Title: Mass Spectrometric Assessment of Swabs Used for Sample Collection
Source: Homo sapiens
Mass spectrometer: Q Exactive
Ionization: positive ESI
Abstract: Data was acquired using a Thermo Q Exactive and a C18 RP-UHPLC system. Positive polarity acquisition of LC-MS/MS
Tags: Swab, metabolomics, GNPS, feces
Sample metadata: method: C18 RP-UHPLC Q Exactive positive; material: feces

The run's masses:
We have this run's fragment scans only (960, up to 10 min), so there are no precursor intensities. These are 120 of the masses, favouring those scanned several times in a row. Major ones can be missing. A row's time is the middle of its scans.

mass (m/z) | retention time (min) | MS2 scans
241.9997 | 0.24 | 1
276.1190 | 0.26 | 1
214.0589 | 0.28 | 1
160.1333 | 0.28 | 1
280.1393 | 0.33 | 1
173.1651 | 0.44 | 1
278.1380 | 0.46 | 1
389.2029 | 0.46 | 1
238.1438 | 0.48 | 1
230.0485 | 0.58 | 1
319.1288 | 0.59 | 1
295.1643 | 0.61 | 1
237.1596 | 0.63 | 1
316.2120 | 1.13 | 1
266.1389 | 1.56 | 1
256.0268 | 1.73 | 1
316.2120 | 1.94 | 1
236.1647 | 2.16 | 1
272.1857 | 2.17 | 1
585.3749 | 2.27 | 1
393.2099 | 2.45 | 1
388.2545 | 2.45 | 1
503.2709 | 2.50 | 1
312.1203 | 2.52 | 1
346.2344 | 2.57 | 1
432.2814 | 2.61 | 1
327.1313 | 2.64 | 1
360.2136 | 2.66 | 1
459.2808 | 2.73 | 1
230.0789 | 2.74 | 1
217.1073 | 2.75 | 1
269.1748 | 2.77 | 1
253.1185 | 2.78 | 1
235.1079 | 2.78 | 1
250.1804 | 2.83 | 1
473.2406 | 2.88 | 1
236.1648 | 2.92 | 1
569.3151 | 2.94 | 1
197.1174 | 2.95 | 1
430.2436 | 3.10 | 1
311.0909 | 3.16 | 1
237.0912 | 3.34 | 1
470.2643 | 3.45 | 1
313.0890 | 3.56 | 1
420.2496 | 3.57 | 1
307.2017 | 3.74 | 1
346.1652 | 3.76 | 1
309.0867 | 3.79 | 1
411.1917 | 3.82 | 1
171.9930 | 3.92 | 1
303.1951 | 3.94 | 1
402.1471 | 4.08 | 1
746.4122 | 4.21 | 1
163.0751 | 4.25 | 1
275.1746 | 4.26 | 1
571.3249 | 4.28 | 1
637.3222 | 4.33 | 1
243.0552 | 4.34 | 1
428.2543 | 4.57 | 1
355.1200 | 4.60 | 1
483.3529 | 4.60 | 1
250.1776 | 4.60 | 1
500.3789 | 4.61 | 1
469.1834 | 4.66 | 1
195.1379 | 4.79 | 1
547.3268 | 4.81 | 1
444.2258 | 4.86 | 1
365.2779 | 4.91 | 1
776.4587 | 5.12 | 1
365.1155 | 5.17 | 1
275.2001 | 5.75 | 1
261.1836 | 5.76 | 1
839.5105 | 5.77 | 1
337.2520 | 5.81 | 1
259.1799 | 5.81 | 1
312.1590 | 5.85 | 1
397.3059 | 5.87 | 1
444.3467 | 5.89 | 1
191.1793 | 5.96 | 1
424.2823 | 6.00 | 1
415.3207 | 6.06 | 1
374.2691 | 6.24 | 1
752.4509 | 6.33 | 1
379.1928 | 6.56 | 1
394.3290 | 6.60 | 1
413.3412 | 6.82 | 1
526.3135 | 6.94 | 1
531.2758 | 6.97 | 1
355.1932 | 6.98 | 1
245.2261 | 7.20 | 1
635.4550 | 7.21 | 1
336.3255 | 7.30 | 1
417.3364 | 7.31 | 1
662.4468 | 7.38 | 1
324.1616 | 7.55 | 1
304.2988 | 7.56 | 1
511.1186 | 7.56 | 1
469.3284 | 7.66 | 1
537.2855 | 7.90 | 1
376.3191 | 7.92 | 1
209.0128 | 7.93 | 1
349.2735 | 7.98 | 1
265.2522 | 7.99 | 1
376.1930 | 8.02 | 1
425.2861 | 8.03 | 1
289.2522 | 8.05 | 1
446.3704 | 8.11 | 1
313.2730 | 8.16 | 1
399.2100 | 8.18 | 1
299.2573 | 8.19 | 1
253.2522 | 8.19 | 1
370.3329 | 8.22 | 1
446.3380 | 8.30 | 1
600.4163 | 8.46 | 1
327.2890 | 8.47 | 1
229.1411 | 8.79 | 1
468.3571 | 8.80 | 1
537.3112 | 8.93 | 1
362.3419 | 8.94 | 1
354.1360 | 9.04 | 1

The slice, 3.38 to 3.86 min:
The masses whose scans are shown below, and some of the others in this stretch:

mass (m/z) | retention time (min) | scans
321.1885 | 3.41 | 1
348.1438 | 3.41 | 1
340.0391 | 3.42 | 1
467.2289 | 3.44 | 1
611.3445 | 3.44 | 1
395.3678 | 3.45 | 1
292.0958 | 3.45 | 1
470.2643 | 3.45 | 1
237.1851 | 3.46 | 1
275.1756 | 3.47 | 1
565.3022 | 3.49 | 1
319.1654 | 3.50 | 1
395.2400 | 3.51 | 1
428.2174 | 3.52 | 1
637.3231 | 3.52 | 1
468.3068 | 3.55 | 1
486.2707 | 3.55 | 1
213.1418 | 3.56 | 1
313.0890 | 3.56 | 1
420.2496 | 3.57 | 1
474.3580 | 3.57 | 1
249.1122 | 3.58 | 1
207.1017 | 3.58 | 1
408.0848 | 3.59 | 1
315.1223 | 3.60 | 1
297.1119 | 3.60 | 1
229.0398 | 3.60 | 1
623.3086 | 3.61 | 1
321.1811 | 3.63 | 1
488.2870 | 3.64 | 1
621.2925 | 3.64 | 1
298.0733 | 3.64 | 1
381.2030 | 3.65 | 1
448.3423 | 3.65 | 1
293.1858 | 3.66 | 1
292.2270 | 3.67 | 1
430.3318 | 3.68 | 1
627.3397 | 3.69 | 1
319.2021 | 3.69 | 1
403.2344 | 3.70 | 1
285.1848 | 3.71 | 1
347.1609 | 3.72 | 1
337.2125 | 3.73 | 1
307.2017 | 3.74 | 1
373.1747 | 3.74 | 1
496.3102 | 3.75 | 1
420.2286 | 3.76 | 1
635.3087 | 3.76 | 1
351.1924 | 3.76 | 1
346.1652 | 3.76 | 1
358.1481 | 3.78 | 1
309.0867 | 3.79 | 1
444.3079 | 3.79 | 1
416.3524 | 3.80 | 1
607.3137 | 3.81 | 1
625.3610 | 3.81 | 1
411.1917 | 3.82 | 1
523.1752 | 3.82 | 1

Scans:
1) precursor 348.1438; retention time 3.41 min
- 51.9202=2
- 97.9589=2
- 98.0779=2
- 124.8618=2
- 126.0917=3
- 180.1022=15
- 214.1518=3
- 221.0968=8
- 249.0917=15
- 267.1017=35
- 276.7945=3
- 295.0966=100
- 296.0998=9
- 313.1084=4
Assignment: Likely formula C18H18O6 ([M+NH4]+, ion C18H22NO6+).
Annotated peaks:
  180.1022 = C10H14NO2+
  221.0968 = C16H13O+
  249.0917 = C17H13O2+
  267.1017 = C17H15O3+
  295.0966 = C18H15O4+ loss of 2 H2O + NH3

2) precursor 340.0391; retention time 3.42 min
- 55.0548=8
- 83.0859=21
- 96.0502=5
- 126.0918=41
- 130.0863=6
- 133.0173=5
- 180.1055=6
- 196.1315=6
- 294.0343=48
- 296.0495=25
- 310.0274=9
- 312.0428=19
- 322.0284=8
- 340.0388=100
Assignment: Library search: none. Formula: undetermined. Neutral losses: H2O to 322.0284, CO2 to 296.0495, CH2O2 to 294.0343. By mass alone: 126.0918 C7H12NO+, 83.0859 C6H11+, 55.0548 C4H7+.

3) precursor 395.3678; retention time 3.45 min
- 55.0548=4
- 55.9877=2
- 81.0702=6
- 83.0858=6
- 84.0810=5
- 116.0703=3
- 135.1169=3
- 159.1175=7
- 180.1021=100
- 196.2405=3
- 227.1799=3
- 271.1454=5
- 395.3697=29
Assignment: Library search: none. Formula: undetermined. By mass alone: 159.1175 C12H15+, 83.0858 C6H11+, 81.0702 C6H9+.

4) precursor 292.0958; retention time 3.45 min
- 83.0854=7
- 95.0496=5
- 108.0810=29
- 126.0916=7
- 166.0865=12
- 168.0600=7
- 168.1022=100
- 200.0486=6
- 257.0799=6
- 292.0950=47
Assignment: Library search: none. Tentative formulas, best first: C10H18N3O5S+ 0.59. Top candidate: [M+H]+ of C10H17N3O5S. Assuming C10H18N3O5S+: assigned product ions: 200.0486 C7H10N3O2S+, 168.1022 C9H14NO2+, 168.0600 C7H10N3S+, 166.0865 C9H12NO2+, 126.0916 C7H12NO+, 108.0810 C7H10N+, 95.0496 C6H7O+, 83.0854 C6H11+.

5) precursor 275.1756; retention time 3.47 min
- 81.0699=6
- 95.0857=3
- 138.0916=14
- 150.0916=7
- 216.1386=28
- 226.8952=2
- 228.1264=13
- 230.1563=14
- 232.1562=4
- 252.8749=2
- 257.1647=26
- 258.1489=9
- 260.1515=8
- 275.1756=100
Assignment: Composition C16H23N2O2+; not identified further.
Annotated peaks:
  81.0699 = C6H9+
  95.0857 = C7H11+
  138.0916 = C8H12NO+
  150.0916 = C9H12NO+
  216.1386 = C14H18NO+ loss of C2H5NO
  228.1264 = C14H16N2O+•
  232.1562 = C14H20N2O+•
  257.1647 = C16H21N2O+ loss of H2O
  258.1489 = C16H20NO2+ loss of NH3
  260.1515 = C15H20N2O2+•
  275.1756 = precursor

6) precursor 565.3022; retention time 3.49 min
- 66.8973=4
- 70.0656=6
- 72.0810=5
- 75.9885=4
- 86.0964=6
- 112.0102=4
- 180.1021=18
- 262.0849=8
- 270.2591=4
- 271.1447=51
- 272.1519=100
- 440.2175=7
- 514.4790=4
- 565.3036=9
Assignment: Ion formula probably C31H41N4O6+.
Annotated peaks:
  70.0656 = C4H8N+
  72.0810 = C4H10N+
  86.0964 = C5H12N+
  180.1021 = C10H14NO2+
  271.1447 = C16H19N2O2+
  272.1519 = C16H20N2O2+•
  440.2175 = C24H30N3O5+
  565.3036 = precursor

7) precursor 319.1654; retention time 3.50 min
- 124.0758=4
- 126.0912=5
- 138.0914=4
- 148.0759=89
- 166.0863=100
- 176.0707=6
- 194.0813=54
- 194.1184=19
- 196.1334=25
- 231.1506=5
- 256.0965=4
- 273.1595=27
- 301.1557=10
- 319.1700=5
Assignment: Likely formula C17H22N2O4 ([M+H]+, ion C17H23N2O4+).
Annotated peaks:
  124.0758 = C7H10NO+
  126.0912 = C7H12NO+
  138.0914 = C8H12NO+
  148.0759 = C9H10NO+
  166.0863 = C9H12NO2+
  176.0707 = C10H10NO2+
  194.0813 = C10H12NO3+
  194.1184 = C11H16NO2+
  196.1334 = C11H18NO2+
  231.1506 = C14H19N2O+ loss of C3H4O3
  273.1595 = C16H21N2O2+ loss of CH2O2
  301.1557 = C17H21N2O3+ loss of H2O

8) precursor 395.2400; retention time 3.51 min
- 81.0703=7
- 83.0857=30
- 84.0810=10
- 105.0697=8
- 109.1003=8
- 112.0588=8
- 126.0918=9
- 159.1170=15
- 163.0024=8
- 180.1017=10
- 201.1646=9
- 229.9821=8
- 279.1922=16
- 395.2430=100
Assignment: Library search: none. Formula: undetermined. By mass alone: 159.1170 C12H15+, 126.0918 C7H12NO+, 105.0697 C8H9+, 84.0810 C5H10N+, 83.0857 C6H11+, 81.0703 C6H9+. Commonly read as 84.0810 (lysine or pipecolate immonium), though other structures fit.

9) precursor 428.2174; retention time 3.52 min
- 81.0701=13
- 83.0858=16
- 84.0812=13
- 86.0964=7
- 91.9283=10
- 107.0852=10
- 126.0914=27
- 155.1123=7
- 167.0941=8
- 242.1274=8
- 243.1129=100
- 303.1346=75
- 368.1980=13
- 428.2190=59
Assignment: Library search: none. Tentative formulas, best first: C23H30N3O5+ 0.57; C19H36NNaO6P+ 0.09. Top candidate: [M+H]+ of C23H29N3O5. Assuming C23H30N3O5+: assigned product ions: 368.1980 C21H26N3O3+, 303.1346 C16H19N2O4+, 243.1129 C14H15N2O2+, 126.0914 C7H12NO+, 107.0852 C8H11+, 86.0964 C5H12N+, 84.0812 C5H10N+, 83.0858 C6H11+, 81.0701 C6H9+. Neutral losses: C2H4O2 to 368.1980.

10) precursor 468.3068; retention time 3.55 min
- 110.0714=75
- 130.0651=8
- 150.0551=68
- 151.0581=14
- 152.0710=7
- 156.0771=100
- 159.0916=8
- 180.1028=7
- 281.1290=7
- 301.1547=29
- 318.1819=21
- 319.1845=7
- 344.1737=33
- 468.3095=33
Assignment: Ion formula probably C24H42N3O6+.
Annotated peaks:
  110.0714 = C5H8N3+
  130.0651 = C9H8N+
  150.0551 = C8H8NO2+
  152.0710 = C8H10NO2+
  156.0771 = C6H10N3O2+
  159.0916 = C10H11N2+
  180.1028 = C10H14NO2+
  318.1819 = C19H26O4+•
  468.3095 = precursor

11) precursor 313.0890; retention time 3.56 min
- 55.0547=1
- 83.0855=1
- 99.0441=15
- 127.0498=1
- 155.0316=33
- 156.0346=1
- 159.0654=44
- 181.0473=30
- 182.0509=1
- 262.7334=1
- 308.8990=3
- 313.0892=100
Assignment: Likely formula C12H18O8 ([M+Na]+, ion C12H18NaO8+).
Chance of each structure for C12H18O8 [M+Na]+:
  COC(=O)CCC(=O)OCCOC(=O)CCC(=O)OC: 17%
  2-(2-acetyloxypropanoyloxy)ethyl 2-acetyloxypropanoate, CC(=O)OC(C)C(=O)OCCOC(=O)C(C)OC(C)=O: 11%
  2,3-diacetyloxypropyl 2-acetyloxypropanoate, CC(=O)OCC(COC(=O)C(C)OC(C)=O)OC(C)=O: 10%
  2-(3-acetyloxypropanoyloxy)ethyl 3-acetyloxypropanoate, CC(=O)OCCC(=O)OCCOC(=O)CCOC(C)=O: 9%
  other: 53%
Annotated peaks:
  99.0441 = C5H7O2+
  155.0316 = C5H8NaO4+
  159.0654 = C7H11O4+
  181.0473 = C7H10NaO4+
  313.0892 = precursor

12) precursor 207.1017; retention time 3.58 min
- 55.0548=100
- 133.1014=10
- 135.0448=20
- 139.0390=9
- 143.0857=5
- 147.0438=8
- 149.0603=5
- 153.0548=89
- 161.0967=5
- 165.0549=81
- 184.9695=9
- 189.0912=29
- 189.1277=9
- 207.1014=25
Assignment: Composition C12H15O3+; not identified further.
Annotated peaks:
  55.0548 = C4H7+
  133.1014 = C10H13+ loss of C2H2O3
  135.0448 = C8H7O2+ loss of C4H8O
  139.0390 = C7H7O3+ loss of C5H8
  143.0857 = C11H11+ loss of CH2O2 + H2O
  147.0438 = C9H7O2+ loss of C3H8O
  149.0603 = C9H9O2+ loss of C3H6O
  153.0548 = C8H9O3+ loss of C4H6
  161.0967 = C11H13O+ loss of CH2O2
  165.0549 = C9H9O3+ loss of C3H6
  189.0912 = C12H13O2+ loss of H2O
  207.1014 = precursor

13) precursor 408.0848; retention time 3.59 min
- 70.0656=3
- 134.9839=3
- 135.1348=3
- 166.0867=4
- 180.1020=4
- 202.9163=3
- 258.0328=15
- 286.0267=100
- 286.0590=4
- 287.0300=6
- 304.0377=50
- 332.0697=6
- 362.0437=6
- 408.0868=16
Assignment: [M+H]+ of C19H18ClNO7; best candidate, uncertain: CCOC(=O)c1c(COCC(=O)O)nc(C)c(C(=O)O)c1-c1ccccc1Cl. Class: Benzene and substituted derivatives.
Chance of each structure for C19H18ClNO7 [M+H]+:
  CCOC(=O)c1c(COCC(=O)O)nc(C)c(C(=O)O)c1-c1ccccc1Cl: 68%
  CCOC(=O)c1c(C)nc(CO)c(C(=O)OCC(=O)O)c1-c1ccccc1Cl (in silico): 3%
  other: 29%
Annotated peaks:
  180.1020 = C10H14NO2+
  258.0328 = C14H9ClNO2+
  286.0267 = C15H9ClNO3+
  304.0377 = C15H11ClNO4+
  332.0697 = C17H15ClNO4+ loss of C2H4O3
  362.0437 = C17H13ClNO6+ loss of C2H6O
  408.0868 = precursor

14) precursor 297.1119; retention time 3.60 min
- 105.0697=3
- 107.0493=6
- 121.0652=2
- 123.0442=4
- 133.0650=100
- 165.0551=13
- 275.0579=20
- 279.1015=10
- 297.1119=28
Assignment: Composition C18H17O4+; not identified further.
Annotated peaks:
  107.0493 = C7H7O+
  133.0650 = C9H9O+
  165.0551 = C9H9O3+
  279.1015 = C18H15O3+ loss of H2O
  297.1119 = precursor

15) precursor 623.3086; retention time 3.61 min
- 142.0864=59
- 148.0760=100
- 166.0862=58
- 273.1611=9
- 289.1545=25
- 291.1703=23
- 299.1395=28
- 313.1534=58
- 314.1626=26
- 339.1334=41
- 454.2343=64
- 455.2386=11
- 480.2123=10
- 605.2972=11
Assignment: Likely formula C33H42N4O8 ([M+H]+, ion C33H43N4O8+). Class: Tetrapyrroles and derivatives.
Annotated peaks:
  142.0864 = C7H12NO2+
  148.0760 = C9H10NO+
  166.0862 = C9H12NO2+
  273.1611 = C16H21N2O2+
  289.1545 = C16H21N2O3+
  291.1703 = C16H23N2O3+
  299.1395 = C17H19N2O3+
  313.1534 = C18H21N2O3+
  314.1626 = C18H22N2O3+•
  339.1334 = C19H19N2O4+
  454.2343 = C25H32N3O5+
  480.2123 = C26H30N3O6+
  605.2972 = C33H41N4O7+ loss of H2O

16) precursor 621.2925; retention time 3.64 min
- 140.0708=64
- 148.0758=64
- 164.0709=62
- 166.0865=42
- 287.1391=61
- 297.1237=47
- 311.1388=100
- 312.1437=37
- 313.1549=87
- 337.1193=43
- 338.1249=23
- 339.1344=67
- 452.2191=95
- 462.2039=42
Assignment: Likely formula C33H40N4O8 ([M+H]+, ion C33H41N4O8+). Class: Tetrapyrroles and derivatives.
Annotated peaks:
  140.0708 = C7H10NO2+
  148.0758 = C9H10NO+
  164.0709 = C9H10NO2+
  166.0865 = C9H12NO2+
  287.1391 = C16H19N2O3+
  297.1237 = C17H17N2O3+
  311.1388 = C18H19N2O3+
  313.1549 = C18H21N2O3+
  337.1193 = C19H17N2O4+
  338.1249 = C16H20NO7+
  339.1344 = C19H19N2O4+
  452.2191 = C25H30N3O5+
  462.2039 = C26H28N3O5+

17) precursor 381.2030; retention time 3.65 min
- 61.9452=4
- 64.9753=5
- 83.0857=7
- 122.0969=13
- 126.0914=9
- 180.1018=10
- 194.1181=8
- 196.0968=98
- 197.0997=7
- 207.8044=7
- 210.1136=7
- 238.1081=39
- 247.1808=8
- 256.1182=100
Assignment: Ion formula probably C22H30NaO4+. This ion alone may not settle the call. Much of the strong signal is not assigned to this ion.

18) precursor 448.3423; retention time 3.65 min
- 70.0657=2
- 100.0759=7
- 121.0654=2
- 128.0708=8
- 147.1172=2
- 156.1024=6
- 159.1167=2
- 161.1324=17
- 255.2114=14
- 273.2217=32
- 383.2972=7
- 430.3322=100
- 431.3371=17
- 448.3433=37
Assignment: Composition C27H46NO4+; not identified further. Class: Steroids and steroid derivatives.
Annotated peaks:
  100.0759 = C5H10NO+
  128.0708 = C6H10NO2+
  156.1024 = C8H14NO2+
  161.1324 = C12H17+
  255.2114 = C19H27+
  273.2217 = C19H29O+
  430.3322 = C27H44NO3+ loss of H2O
  448.3433 = precursor

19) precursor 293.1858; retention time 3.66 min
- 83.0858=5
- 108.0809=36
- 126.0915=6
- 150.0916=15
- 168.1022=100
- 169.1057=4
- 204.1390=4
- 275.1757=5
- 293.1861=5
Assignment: Composition C16H25N2O3+; not identified further.
Annotated peaks:
  83.0858 = C6H11+
  108.0809 = C7H10N+
  126.0915 = C7H12NO+
  150.0916 = C9H12NO+
  168.1022 = C9H14NO2+
  275.1757 = C16H23N2O2+ loss of H2O
  293.1861 = precursor

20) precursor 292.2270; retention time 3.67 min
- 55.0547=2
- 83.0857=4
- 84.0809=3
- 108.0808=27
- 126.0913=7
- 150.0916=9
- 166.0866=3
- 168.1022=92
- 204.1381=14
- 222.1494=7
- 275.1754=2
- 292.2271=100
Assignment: Composition C18H30NO2+; not identified further.
Annotated peaks:
  83.0857 = C6H11+
  108.0808 = C7H10N+
  126.0913 = C7H12NO+
  150.0916 = C9H12NO+
  168.1022 = C9H14NO2+
  204.1381 = C13H18NO+ loss of C5H12O
  222.1494 = C13H20NO2+ loss of C5H10
  292.2271 = precursor

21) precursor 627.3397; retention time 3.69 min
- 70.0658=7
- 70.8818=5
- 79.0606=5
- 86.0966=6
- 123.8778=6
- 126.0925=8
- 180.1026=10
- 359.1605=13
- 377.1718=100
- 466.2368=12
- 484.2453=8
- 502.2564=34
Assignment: Ion formula probably C33H47N4O8+.
Annotated peaks:
  70.0658 = C4H8N+
  86.0966 = C5H12N+
  180.1026 = C10H14NO2+
  359.1605 = C19H23N2O5+
  377.1718 = C19H25N2O6+
  484.2453 = C26H34N3O6+

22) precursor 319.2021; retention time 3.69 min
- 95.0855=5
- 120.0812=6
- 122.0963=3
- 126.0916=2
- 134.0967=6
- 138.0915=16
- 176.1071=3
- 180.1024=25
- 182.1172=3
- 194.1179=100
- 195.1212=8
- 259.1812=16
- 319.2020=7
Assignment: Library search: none. Tentative formulas, best first: C18H27N2O3+ 0.85. Top candidate: [M+H]+ of C18H26N2O3. Assuming C18H27N2O3+: assigned ions: 259.1812 C16H23N2O+, 194.1179 C11H16NO2+, 180.1024 C10H14NO2+, 138.0915 C8H12NO+, 134.0967 C9H12N+, 120.0812 C8H10N+, 95.0855 C7H11+. Neutral losses: C2H4O2 to 259.1812.

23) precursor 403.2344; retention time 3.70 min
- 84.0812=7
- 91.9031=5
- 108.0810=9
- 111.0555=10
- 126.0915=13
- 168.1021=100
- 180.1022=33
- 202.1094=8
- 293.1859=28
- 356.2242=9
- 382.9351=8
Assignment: Ion formula probably C21H31N4O4+.
Annotated peaks:
  84.0812 = C5H10N+
  108.0810 = C7H10N+
  111.0555 = C5H7N2O+
  126.0915 = C7H12NO+
  168.1021 = C9H14NO2+
  180.1022 = C10H14NO2+
  293.1859 = C16H25N2O3+

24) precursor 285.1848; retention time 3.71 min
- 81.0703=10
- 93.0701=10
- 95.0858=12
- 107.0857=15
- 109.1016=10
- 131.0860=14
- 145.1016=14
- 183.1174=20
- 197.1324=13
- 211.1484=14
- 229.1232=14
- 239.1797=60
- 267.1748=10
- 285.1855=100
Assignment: Composition C19H25O2+; not identified further.
Annotated peaks:
  81.0703 = C6H9+
  93.0701 = C7H9+
  95.0858 = C7H11+
  107.0857 = C8H11+
  109.1016 = C8H13+
  131.0860 = C10H11+
  145.1016 = C11H13+
  183.1174 = C14H15+
  197.1324 = C15H17+ loss of C4H8O2
  211.1484 = C16H19+ loss of C3H6O2
  229.1232 = C15H17O2+ loss of C4H8
  239.1797 = C18H23+ loss of CH2O2
  267.1748 = C19H23O+ loss of H2O
  285.1855 = precursor

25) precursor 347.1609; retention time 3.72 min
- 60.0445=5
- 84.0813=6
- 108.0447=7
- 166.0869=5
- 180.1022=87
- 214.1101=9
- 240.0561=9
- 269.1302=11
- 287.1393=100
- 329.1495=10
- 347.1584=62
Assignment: Composition C18H23N2O5+; not identified further.
Annotated peaks:
  60.0445 = C2H6NO+
  84.0813 = C5H10N+
  108.0447 = C6H6NO+
  166.0869 = C9H12NO2+
  180.1022 = C10H14NO2+
  269.1302 = C16H17N2O2+ loss of C2H6O3
  287.1393 = C16H19N2O3+ loss of C2H4O2
  329.1495 = C18H21N2O4+ loss of H2O
  347.1584 = precursor

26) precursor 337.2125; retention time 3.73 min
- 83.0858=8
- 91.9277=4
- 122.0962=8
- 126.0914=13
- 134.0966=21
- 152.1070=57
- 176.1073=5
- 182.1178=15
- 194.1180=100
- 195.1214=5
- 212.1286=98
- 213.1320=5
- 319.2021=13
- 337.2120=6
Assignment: Formula only (level 4): C18H28N2O4, [M+H]+.
Annotated peaks:
  83.0858 = C6H11+
  122.0962 = C8H12N+
  126.0914 = C7H12NO+
  134.0966 = C9H12N+
  152.1070 = C9H14NO+
  176.1073 = C11H14NO+
  182.1178 = C10H16NO2+
  194.1180 = C11H16NO2+
  212.1286 = C11H18NO3+
  319.2021 = C18H27N2O3+ loss of H2O
  337.2120 = precursor

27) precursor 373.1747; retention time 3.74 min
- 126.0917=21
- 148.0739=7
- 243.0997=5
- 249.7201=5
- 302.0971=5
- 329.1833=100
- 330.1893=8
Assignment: Ion formula probably C18H26N2NaO5+. This ion alone may not settle the call.
Annotated peaks:
  126.0917 = C7H12NO+
  148.0739 = C7H11NNaO+
  243.0997 = C13H16NaO3+
  329.1833 = C17H26N2NaO3+ loss of CO2

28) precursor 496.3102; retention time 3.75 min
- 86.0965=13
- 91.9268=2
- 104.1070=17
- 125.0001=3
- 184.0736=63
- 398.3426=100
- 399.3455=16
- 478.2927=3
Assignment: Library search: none. Formula: undetermined. By mass alone: 104.1070 C5H14NO+, 86.0965 C5H12N+. Commonly read as 104.1070 (choline), though other structures fit.

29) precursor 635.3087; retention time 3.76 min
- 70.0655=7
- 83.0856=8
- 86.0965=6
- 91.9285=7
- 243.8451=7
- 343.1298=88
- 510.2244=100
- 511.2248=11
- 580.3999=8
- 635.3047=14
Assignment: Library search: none. Formula: undetermined. By mass alone: 86.0965 C5H12N+, 83.0856 C6H11+, 70.0655 C4H8N+.

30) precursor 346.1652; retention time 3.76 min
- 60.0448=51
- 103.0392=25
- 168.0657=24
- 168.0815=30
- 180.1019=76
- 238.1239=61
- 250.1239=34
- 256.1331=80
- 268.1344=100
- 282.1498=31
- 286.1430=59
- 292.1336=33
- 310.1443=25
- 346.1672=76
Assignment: Likely formula C19H23NO5 ([M+H]+, ion C19H24NO5+).
Annotated peaks:
  60.0448 = C2H6NO+
  103.0392 = C4H7O3+
  168.0657 = C8H10NO3+
  168.0815 = C12H10N+
  180.1019 = C10H14NO2+
  238.1239 = C16H16NO+
  250.1239 = C17H16NO+
  256.1331 = C16H18NO2+ loss of C3H6O3
  268.1344 = C17H18NO2+ loss of C2H6O3
  282.1498 = C18H20NO2+ loss of CH2O2 + H2O
  286.1430 = C17H20NO3+ loss of C2H4O2
  292.1336 = C19H18NO2+ loss of 3 H2O
  310.1443 = C19H20NO3+ loss of 2 H2O
  346.1672 = precursor

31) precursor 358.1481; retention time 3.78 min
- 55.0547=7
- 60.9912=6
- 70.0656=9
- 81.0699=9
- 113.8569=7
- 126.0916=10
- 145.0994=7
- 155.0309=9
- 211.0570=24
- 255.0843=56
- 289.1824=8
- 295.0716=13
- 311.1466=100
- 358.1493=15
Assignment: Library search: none. Tentative formulas, best first: C14H25NNaO8+ 0.15. By mass alone: 81.0699 C6H9+, 70.0656 C4H8N+, 55.0547 C4H7+.

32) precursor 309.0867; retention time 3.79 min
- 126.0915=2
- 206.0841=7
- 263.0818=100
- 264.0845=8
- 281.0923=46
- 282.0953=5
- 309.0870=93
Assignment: [M+H]+ of C17H12N2O4, probably Flazin, O=C(O)c1cc2c([nH]c3ccccc32)c(-c2ccc(CO)o2)n1.
Chance of each structure for C17H12N2O4 [M+H]+:
  Flazin, O=C(O)c1cc2c([nH]c3ccccc32)c(-c2ccc(CO)o2)n1: 75%
  other: 25%
Annotated peaks:
  263.0818 = C16H11N2O2+ loss of CH2O2
  281.0923 = C16H13N2O3+ loss of CO
  309.0870 = precursor

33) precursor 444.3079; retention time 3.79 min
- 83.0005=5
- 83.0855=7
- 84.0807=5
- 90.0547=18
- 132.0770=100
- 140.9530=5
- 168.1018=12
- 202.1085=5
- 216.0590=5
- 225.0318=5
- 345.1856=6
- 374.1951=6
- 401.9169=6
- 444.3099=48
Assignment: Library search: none. Formula: undetermined. By mass alone: 90.0547 C3H8NO2+, 84.0807 C5H10N+, 83.0855 C6H11+.

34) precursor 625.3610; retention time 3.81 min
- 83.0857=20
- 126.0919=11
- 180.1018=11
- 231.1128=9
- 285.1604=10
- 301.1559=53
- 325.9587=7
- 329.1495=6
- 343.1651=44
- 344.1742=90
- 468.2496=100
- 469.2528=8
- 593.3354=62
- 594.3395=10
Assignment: Likely formula C34H48N4O7 ([M+H]+, ion C34H49N4O7+). Class: Tetrapyrroles and derivatives.
Annotated peaks:
  83.0857 = C6H11+
  126.0919 = C7H12NO+
  180.1018 = C10H14NO2+
  231.1128 = C13H15N2O2+
  285.1604 = C17H21N2O2+
  301.1559 = C17H21N2O3+
  329.1495 = C18H21N2O4+
  343.1651 = C19H23N2O4+
  468.2496 = C26H34N3O5+
  593.3354 = C33H45N4O6+ loss of CH4O

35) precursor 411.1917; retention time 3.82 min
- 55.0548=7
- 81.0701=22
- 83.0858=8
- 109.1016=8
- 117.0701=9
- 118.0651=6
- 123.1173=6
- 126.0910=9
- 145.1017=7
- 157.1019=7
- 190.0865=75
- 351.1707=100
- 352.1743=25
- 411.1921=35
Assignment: Likely formula C23H26N2O5 ([M+H]+, ion C23H27N2O5+). Class: Carboxylic acids and derivatives.
Chance of each structure for C23H26N2O5 [M+H]+:
  COC(=O)C(CCc1ccccc1)NC1CCc2ccccc2N(CC(=O)O)C1=O (in silico): 19%
  Quinaprilat, CC(NC(CCc1ccccc1)C(=O)O)C(=O)N1Cc2ccccc2CC1C(=O)O: 13%
  other: 68%
Annotated peaks:
  55.0548 = C4H7+
  81.0701 = C6H9+
  83.0858 = C6H11+
  109.1016 = C8H13+
  117.0701 = C9H9+
  118.0651 = C8H8N+
  123.1173 = C9H15+
  126.0910 = C7H12NO+
  145.1017 = C11H13+
  157.1019 = C12H13+
  190.0865 = C11H12NO2+
  351.1707 = C21H23N2O3+ loss of C2H4O2
  411.1921 = precursor

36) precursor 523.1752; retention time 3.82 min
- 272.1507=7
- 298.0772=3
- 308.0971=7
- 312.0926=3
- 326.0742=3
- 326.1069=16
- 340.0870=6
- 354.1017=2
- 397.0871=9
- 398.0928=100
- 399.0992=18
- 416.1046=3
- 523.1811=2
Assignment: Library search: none. Tentative formulas, best first: C20H31N2O14+ 0.20.

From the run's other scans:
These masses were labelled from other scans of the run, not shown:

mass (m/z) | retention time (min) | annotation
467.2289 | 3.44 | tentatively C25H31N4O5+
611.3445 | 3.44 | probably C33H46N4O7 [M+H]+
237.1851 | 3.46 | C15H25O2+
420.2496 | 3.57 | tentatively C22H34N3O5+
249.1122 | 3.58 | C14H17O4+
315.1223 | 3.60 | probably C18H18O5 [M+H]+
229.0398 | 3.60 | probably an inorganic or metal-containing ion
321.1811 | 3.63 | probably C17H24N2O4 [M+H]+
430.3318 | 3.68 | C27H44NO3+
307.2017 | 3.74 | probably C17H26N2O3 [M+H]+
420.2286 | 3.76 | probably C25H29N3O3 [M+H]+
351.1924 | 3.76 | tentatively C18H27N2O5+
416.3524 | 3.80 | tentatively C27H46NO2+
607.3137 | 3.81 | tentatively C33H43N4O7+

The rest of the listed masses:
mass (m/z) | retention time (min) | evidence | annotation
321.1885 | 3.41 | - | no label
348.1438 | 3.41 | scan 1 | probably C18H18O6 [M+NH4]+
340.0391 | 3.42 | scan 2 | no label
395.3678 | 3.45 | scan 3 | no label
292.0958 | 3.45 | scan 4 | no label
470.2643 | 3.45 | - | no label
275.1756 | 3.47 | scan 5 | C16H23N2O2+
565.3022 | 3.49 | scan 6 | tentatively C31H41N4O6+
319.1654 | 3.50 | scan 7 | probably C17H22N2O4 [M+H]+
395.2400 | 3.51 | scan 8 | no label
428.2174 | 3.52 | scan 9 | no label
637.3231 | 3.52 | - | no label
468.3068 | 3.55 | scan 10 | tentatively C24H42N3O6+
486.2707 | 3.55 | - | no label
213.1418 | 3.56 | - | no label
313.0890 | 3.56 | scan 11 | probably C12H18O8 [M+Na]+
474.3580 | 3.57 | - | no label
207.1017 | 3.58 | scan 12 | C12H15O3+
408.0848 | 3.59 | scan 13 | tentatively CCOC(=O)c1c(COCC(=O)O)nc(C)c(C(=O)O)c1-c1ccccc1Cl, C19H18ClNO7 [M+H]+
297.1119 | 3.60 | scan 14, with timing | probably [M+H-H2O]+ of the molecule that gives 315.1223 (C18H18O5)
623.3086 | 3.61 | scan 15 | probably C33H42N4O8 [M+H]+
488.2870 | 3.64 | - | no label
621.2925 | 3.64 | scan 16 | probably C33H40N4O8 [M+H]+
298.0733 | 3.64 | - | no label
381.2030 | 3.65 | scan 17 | tentatively C22H30NaO4+ (the spectrum may be mixed)
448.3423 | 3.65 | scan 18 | C27H46NO4+
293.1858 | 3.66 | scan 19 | C16H25N2O3+
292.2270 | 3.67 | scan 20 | C18H30NO2+
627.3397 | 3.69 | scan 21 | tentatively C33H47N4O8+
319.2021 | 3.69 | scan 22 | no label
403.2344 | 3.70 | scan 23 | tentatively C21H31N4O4+
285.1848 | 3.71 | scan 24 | C19H25O2+
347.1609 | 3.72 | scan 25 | C18H23N2O5+
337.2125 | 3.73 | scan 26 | probably C18H28N2O4 [M+H]+
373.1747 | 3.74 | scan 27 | tentatively C18H26N2NaO5+
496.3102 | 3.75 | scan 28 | no label
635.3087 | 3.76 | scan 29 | no label
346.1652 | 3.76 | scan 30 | probably C19H23NO5 [M+H]+
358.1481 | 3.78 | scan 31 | no label
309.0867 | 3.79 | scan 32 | likely Flazin, C17H12N2O4 [M+H]+
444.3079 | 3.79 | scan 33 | no label
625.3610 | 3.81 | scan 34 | probably C34H48N4O7 [M+H]+
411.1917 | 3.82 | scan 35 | probably C23H26N2O5 [M+H]+
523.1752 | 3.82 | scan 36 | no label

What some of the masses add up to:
- At 3.60 min, 2 masses probably come from one molecule, C18H18O5: 315.1223 [M+H]+ and 297.1119 [M+H-H2O]+.